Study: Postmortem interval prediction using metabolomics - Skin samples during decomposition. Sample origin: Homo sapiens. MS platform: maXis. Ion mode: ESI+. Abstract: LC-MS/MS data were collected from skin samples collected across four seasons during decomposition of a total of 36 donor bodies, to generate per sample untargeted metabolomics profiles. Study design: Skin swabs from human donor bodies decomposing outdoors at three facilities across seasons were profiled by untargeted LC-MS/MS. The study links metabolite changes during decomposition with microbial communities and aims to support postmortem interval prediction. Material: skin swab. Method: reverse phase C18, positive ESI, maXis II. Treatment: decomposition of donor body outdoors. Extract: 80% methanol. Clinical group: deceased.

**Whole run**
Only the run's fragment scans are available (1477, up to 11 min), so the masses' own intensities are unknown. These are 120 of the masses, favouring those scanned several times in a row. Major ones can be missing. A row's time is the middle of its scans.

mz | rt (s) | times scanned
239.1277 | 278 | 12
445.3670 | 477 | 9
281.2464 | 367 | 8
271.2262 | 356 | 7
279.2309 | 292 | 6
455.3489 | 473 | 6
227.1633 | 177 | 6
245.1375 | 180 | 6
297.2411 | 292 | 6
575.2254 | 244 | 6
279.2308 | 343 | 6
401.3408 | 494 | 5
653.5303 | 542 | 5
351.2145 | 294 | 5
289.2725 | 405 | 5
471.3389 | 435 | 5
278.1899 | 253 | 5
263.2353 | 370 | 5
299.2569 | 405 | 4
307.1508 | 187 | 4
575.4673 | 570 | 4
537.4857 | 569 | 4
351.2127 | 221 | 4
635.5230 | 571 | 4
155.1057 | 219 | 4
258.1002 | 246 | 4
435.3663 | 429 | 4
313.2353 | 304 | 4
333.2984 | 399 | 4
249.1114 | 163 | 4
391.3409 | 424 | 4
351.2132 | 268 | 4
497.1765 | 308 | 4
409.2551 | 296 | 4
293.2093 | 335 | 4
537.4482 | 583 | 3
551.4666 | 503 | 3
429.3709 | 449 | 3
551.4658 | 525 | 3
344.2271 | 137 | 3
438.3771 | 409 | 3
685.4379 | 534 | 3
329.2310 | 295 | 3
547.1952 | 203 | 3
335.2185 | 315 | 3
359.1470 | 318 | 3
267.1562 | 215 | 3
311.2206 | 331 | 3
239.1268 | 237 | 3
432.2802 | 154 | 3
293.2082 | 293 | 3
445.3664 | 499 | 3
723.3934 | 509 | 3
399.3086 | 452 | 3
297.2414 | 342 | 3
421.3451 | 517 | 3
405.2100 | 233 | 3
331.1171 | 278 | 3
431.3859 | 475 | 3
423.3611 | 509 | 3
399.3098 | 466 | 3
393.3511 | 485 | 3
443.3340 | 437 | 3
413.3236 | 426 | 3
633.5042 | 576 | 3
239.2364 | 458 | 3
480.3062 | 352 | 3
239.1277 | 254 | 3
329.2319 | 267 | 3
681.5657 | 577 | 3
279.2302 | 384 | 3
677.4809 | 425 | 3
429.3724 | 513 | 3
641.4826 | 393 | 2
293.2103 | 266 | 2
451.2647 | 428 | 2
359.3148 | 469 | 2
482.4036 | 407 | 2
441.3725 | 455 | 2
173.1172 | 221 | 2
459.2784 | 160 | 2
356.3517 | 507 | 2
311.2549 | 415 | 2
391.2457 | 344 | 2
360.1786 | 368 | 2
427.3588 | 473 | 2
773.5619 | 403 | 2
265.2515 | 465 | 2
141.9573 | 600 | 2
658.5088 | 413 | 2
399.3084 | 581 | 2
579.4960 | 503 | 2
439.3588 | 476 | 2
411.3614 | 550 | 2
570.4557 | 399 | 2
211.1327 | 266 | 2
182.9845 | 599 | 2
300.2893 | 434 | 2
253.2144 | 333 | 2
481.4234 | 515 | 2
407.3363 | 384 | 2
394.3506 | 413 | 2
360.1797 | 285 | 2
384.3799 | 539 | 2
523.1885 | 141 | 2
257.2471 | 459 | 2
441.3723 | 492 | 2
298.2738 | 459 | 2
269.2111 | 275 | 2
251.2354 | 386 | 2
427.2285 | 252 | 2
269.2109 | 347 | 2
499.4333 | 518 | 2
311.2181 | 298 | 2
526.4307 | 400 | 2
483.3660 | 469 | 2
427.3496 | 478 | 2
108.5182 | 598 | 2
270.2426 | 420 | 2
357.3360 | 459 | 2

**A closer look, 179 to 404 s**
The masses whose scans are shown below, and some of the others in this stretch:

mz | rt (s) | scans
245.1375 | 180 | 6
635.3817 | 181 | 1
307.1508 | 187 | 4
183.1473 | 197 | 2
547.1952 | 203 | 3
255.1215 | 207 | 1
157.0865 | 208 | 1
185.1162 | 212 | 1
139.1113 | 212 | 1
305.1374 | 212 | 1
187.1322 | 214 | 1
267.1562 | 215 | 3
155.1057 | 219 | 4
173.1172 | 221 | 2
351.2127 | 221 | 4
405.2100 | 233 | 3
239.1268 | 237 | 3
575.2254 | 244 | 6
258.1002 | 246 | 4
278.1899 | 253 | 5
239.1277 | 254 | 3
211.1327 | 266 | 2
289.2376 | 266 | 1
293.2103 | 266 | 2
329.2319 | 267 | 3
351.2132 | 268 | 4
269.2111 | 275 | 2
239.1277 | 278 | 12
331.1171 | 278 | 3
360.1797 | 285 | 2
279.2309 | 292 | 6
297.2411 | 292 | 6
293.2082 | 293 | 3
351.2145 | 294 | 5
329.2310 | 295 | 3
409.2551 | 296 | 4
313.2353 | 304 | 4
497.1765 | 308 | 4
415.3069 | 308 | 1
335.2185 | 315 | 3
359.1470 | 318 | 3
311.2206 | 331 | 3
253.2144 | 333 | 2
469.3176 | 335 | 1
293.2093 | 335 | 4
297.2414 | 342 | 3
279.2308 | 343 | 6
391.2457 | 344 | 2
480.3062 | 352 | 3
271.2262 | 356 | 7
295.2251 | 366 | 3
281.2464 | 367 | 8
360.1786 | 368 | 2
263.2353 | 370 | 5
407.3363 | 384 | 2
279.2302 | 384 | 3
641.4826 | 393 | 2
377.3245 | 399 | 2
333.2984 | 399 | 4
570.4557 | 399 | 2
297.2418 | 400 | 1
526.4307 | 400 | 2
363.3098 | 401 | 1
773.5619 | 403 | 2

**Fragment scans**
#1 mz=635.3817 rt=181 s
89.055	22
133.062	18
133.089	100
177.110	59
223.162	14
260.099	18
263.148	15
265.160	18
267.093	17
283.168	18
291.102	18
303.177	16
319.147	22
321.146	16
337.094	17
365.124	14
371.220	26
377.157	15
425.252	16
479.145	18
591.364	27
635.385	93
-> Composition C28H59O15+; not identified further. This scan alone may not settle the call. Much of the strong signal is not assigned to this ion.

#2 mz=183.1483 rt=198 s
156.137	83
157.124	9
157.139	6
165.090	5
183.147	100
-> Composition C10H19N2O+; not identified further. Estimated probability 0.97.
Assigned peaks: 183.147 C10H19N2O+ precursor; 156.137 C9H18NO+ loss of HCN

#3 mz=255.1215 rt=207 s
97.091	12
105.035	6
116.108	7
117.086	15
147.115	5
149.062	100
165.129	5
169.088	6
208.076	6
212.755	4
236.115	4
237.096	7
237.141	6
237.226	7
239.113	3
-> Ion formula probably C13H19O5+. This scan alone may not settle the call. Much of the strong signal is not assigned to this ion.

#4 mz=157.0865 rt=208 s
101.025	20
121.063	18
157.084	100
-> Ion formula probably C8H13O3+. This scan alone may not settle the call.

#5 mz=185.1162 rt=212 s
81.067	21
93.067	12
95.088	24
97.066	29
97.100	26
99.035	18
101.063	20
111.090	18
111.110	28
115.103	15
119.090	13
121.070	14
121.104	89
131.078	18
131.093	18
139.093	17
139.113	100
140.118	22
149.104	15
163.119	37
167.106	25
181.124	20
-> C10H17O3+; most likely C10H16O3 as [M+H]+. No structure assigned. Much of the strong signal is not assigned to this ion.

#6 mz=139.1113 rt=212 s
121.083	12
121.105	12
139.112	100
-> Composition C9H15O+; not identified further. May be an in-source fragment.

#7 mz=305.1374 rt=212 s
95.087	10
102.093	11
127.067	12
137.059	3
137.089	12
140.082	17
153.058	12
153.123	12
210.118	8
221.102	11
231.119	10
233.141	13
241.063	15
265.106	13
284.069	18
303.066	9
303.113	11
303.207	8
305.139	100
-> Ion formula probably C15H22NaO5+. This ion alone may not settle the call.

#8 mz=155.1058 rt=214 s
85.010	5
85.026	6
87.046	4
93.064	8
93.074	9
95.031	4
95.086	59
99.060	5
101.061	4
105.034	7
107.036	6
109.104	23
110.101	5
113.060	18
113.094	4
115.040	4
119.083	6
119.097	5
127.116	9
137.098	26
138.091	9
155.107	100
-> C9H15O2+; most likely C9H14O2 as [M+H]+. No structure assigned. Estimated probability 0.82.
Assigned peaks: 155.107 C9H15O2+ precursor; 137.098 C9H13O+ loss of H2O; 113.060 C6H9O2+ loss of C3H6; 101.061 C5H9O2+ loss of C4H6; 95.086 C7H11+ loss of C2H4O2
Candidates for C9H14O2 [M+H]+, with the chance of each: Godecke, O=C1CC2(CCCCC2)CO1, p=0.13; Octahydrocoumarin, trans-(-)-, O=C1CCC2CCCCC2O1, p=0.09; CC1CCC2CCC(=O)OC12, p=0.05; something else, p=0.73

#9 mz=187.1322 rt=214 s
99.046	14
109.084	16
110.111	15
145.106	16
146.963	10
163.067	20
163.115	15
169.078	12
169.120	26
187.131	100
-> Composition C10H19O3+; not identified further. This scan alone may not settle the call.

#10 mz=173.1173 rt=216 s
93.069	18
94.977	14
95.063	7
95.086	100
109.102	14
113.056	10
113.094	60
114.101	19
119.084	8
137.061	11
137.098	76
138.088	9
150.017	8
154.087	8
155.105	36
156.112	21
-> Composition C9H17O3+; not identified further. This scan alone may not settle the call.

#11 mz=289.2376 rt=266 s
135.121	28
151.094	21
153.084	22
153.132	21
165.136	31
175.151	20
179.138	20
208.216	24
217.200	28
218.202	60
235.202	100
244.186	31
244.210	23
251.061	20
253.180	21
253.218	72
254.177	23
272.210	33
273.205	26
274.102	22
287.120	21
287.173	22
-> Ion formula probably C16H33O4+. This scan alone may not settle the call. Much of the strong signal is not assigned to this ion.

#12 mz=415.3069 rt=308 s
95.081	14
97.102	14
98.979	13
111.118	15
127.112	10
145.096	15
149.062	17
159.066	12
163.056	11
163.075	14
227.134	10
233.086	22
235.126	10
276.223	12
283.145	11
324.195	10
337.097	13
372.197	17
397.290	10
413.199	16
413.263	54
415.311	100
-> Fragments with one fitting formula: 111.118 C8H15+, 97.102 C7H13+. No formula scored well. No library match.

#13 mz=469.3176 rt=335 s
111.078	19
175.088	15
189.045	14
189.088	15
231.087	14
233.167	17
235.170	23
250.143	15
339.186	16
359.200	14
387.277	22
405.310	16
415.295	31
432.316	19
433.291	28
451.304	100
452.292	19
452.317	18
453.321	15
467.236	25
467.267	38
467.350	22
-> Losses from the precursor: NH3 to 452.292. No formula scored well. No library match.

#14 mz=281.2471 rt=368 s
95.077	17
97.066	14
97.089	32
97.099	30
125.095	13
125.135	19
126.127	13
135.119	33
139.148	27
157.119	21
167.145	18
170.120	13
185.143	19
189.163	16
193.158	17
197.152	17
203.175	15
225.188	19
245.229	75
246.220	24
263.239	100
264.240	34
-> Composition C18H33O2+; not identified further. Estimated probability 0.99.
Assigned peaks: 263.239 C18H31O+ loss of H2O; 245.229 C18H29+ loss of 2 H2O; 225.188 C14H25O2+ loss of C4H8; 197.152 C12H21O2+ loss of C6H12; 193.158 C13H21O+ loss of C5H12O; 167.145 C11H19O+ loss of C7H14O; 139.148 C10H19+ loss of C8H14O2; 125.095 C8H13O+ loss of C10H20O; 97.099 C7H13+ loss of C11H20O2; 97.066 C6H9O+ loss of C12H24O

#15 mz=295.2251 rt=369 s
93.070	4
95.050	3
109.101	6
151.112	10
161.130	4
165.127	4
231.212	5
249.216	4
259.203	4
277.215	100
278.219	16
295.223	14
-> C18H31O3+; most likely C18H30O3 as [M+H]+. No structure assigned. Estimated probability 0.85.
Assigned peaks: 277.215 C18H29O2+ loss of H2O; 259.203 C18H27O+ loss of 2 H2O; 231.212 C17H27+ loss of CH2O2 + H2O; 151.112 C10H15O+ loss of C8H16O2; 109.101 C8H13+ loss of C10H18O3

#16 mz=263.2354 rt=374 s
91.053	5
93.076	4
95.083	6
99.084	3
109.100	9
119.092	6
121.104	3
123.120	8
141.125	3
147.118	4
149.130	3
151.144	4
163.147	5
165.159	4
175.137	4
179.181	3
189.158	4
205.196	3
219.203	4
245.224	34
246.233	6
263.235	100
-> Composition C18H31O+; not identified further. Estimated probability 0.98.
Assigned peaks: 263.235 C18H31O+ precursor; 245.224 C18H29+ loss of H2O; 205.196 C15H25+ loss of C3H6O; 179.181 C13H23+ loss of C5H8O; 163.147 C12H19+ loss of C6H12O; 147.118 C11H15+ loss of C7H16O; 109.100 C8H13+ loss of C10H18O; 91.053 C7H7+ loss of C11H24O

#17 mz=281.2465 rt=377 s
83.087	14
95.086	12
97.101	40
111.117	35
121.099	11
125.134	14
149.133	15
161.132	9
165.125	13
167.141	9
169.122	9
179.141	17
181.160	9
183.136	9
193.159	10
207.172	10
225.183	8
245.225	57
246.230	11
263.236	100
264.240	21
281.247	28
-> Composition C18H33O2+; not identified further. Estimated probability 1.00.
Assigned peaks: 281.247 C18H33O2+ precursor; 263.236 C18H31O+ loss of H2O; 245.225 C18H29+ loss of 2 H2O; 225.183 C14H25O2+ loss of C4H8; 193.159 C13H21O+ loss of C5H12O; 181.160 C12H21O+ loss of C6H12O; 179.141 C12H19O+ loss of C6H14O; 169.122 C10H17O2+ loss of C8H16; 149.133 C11H17+ loss of C7H16O2; 111.117 C8H15+ loss of C10H18O2; 97.101 C7H13+ loss of C11H20O2; 95.086 C7H11+ loss of C11H22O2

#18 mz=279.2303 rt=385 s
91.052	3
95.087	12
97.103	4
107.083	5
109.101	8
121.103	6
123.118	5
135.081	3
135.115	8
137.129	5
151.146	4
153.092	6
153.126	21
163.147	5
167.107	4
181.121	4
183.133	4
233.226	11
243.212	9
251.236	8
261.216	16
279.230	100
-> Composition C18H31O2+; not identified further. Estimated probability 1.00.
Assigned peaks: 279.230 C18H31O2+ precursor; 251.236 C17H31O+ loss of CO; 243.212 C18H27+ loss of 2 H2O; 233.226 C17H29+ loss of CH2O2; 181.121 C11H17O2+ loss of C7H14; 167.107 C10H15O2+ loss of C8H16; 163.147 C12H19+ loss of C6H12O2; 153.126 C10H17O+ loss of C8H14O; 153.092 C9H13O2+ loss of C9H18; 135.081 C9H11O+ loss of C9H20O; 123.118 C9H15+ loss of C9H16O2; 121.103 C9H13+ loss of C9H18O2; 109.101 C8H13+ loss of C10H18O2; 97.103 C7H13+ loss of C11H18O2; 95.087 C7H11+ loss of C11H20O2

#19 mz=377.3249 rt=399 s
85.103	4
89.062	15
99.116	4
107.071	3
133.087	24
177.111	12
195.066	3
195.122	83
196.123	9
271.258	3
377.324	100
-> C21H45O5+; most likely C21H44O5 as [M+H]+. No structure assigned. Estimated probability 0.96.
Assigned peaks: 377.324 C21H45O5+ precursor; 195.122 C8H19O5+ loss of C13H26; 99.116 C7H15+; 85.103 C6H13+
Candidates for C21H44O5 [M+H]+, with the chance of each: 2-[2-[2-(2-tridecoxyethoxy)ethoxy]ethoxy]ethanol, CCCCCCCCCCCCCOCCOCCOCCOCCO, p=0.43; 2-[2-[2-[2-(11-methyldodecoxy)ethoxy]ethoxy]ethoxy]ethanol, CC(C)CCCCCCCCCCOCCOCCOCCOCCO, p=0.05; something else, p=0.52

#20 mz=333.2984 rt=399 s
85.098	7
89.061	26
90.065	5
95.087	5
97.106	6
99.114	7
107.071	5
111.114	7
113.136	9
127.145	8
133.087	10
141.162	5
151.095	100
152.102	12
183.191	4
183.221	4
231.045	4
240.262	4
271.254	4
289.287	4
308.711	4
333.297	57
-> C19H41O4+; most likely C19H40O4 as [M+H]+. No structure assigned. Estimated probability 0.95.
Assigned peaks: 333.297 C19H41O4+ precursor; 151.095 C6H15O4+ loss of C13H26; 107.071 C4H11O3+; 95.087 C7H11+
Candidates for C19H40O4 [M+H]+, with the chance of each: 2-[2-(2-tridecoxyethoxy)ethoxy]ethanol, CCCCCCCCCCCCCOCCOCCOCCO, p=0.51; 2-[2-[2-(11-methyldodecoxy)ethoxy]ethoxy]ethanol, CC(C)CCCCCCCCCCOCCOCCOCCO, p=0.05; something else, p=0.44

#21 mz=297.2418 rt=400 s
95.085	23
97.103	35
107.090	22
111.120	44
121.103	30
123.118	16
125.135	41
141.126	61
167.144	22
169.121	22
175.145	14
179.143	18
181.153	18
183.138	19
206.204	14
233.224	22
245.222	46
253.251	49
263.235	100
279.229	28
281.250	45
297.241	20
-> Composition C18H33O3+; not identified further. This scan alone may not settle the call.

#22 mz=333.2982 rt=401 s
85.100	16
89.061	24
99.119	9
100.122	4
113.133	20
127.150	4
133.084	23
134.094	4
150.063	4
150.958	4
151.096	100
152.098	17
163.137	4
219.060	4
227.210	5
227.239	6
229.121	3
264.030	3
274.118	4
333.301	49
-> [M+H]+ of C19H40O4; a weak lead is 2-[2-(2-tridecoxyethoxy)ethoxy]ethanol, CCCCCCCCCCCCCOCCOCCOCCO or something close to it. Estimated probability 0.51. Likely class: Organooxygen compounds.
Assigned peaks: 333.301 C19H41O4+ precursor; 227.239 C15H31O+ loss of C4H10O3; 151.096 C6H15O4+ loss of C13H26; 127.150 C9H19+; 113.133 C8H17+; 85.100 C6H13+
Candidates for C19H40O4 [M+H]+, with the chance of each: 2-[2-(2-tridecoxyethoxy)ethoxy]ethanol, CCCCCCCCCCCCCOCCOCCOCCO, p=0.41; something else, p=0.59

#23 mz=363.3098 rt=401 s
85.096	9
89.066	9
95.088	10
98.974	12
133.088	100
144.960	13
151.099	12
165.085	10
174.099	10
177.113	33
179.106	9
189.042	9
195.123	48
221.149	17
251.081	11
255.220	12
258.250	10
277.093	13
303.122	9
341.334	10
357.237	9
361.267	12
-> Ion formula probably C20H43O5+. Much of the strong signal is not assigned to this ion.

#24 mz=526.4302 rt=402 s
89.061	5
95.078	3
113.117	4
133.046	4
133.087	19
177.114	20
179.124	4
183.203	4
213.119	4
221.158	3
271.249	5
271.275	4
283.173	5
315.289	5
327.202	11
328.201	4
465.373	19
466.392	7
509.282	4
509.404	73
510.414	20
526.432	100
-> C27H60NO8+; most likely C27H56O8 as [M+NH4]+. No structure assigned. This scan alone may not settle the call. Estimated probability 0.83.
Assigned peaks: 526.432 C27H60NO8+ precursor; 509.404 C27H57O8+ loss of NH3; 327.202 C14H31O8+ loss of C13H29N; 283.173 C12H27O7+
Candidates for C27H56O8 [M+NH4]+, with the chance of each: CCCCCCCCCCCCCOCCOCCOCCOCCOCCOCCOCCO, p=0.18; CC(C)CCCCCCCCCCOCCOCCOCCOCCOCCOCCOCCO, p=0.13; something else, p=0.69

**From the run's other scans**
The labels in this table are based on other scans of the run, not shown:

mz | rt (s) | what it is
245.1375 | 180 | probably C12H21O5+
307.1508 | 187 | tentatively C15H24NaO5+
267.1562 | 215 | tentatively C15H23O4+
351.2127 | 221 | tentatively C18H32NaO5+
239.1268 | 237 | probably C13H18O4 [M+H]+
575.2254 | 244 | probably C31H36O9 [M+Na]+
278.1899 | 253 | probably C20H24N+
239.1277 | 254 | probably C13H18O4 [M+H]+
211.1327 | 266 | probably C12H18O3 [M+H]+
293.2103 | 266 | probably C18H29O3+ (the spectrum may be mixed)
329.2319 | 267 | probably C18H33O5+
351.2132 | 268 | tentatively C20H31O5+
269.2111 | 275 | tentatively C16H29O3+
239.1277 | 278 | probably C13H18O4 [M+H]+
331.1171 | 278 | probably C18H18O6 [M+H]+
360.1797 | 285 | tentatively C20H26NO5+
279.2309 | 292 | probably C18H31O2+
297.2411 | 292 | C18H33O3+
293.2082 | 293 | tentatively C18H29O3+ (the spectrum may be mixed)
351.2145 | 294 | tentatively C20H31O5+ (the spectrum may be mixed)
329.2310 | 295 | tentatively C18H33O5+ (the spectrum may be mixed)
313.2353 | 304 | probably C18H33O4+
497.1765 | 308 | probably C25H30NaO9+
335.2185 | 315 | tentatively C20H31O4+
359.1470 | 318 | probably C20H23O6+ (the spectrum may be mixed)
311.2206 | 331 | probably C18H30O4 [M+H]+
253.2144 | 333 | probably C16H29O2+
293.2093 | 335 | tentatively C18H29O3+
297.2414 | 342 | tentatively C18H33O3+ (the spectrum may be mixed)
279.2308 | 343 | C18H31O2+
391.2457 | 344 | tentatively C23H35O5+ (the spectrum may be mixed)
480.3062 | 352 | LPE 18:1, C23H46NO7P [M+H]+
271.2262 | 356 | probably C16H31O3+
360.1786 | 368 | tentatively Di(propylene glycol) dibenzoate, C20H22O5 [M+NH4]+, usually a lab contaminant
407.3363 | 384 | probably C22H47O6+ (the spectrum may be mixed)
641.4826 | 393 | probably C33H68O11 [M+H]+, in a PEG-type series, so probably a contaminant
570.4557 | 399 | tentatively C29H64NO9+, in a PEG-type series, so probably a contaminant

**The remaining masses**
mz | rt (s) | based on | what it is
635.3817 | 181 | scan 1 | probably C28H59O15+ (the spectrum may be mixed)
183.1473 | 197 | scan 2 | C10H19N2O+
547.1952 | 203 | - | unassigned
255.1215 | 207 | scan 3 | tentatively C13H19O5+ (the spectrum may be mixed)
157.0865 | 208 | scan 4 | tentatively C8H13O3+
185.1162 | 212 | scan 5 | probably C10H16O3 [M+H]+ (the spectrum may be mixed)
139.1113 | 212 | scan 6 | probably C9H15O+
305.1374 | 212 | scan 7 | tentatively C15H22NaO5+
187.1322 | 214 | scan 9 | probably C10H19O3+
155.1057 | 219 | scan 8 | probably C9H14O2 [M+H]+
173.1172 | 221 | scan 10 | probably C9H17O3+
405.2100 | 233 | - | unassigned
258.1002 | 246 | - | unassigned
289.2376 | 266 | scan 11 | tentatively C16H33O4+ (the spectrum may be mixed)
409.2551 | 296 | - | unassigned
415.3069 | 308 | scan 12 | unassigned
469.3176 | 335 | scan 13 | unassigned
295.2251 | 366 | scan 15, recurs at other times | probably C18H30O3 [M+H]+ (perhaps background, or a peak's tail)
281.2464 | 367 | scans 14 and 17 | C18H33O2+
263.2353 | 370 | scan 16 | C18H31O+
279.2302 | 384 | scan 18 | C18H31O2+
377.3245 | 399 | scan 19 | probably C21H44O5 [M+H]+
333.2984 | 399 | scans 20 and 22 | tentatively 2-[2-(2-tridecoxyethoxy)ethoxy]ethanol or an isomer, C19H40O4 [M+H]+, usually a lab contaminant
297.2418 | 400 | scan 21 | probably C18H33O3+
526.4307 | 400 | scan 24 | probably C27H56O8 [M+NH4]+, in a PEG-type series, so probably a contaminant
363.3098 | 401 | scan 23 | tentatively C20H43O5+ (the spectrum may be mixed)
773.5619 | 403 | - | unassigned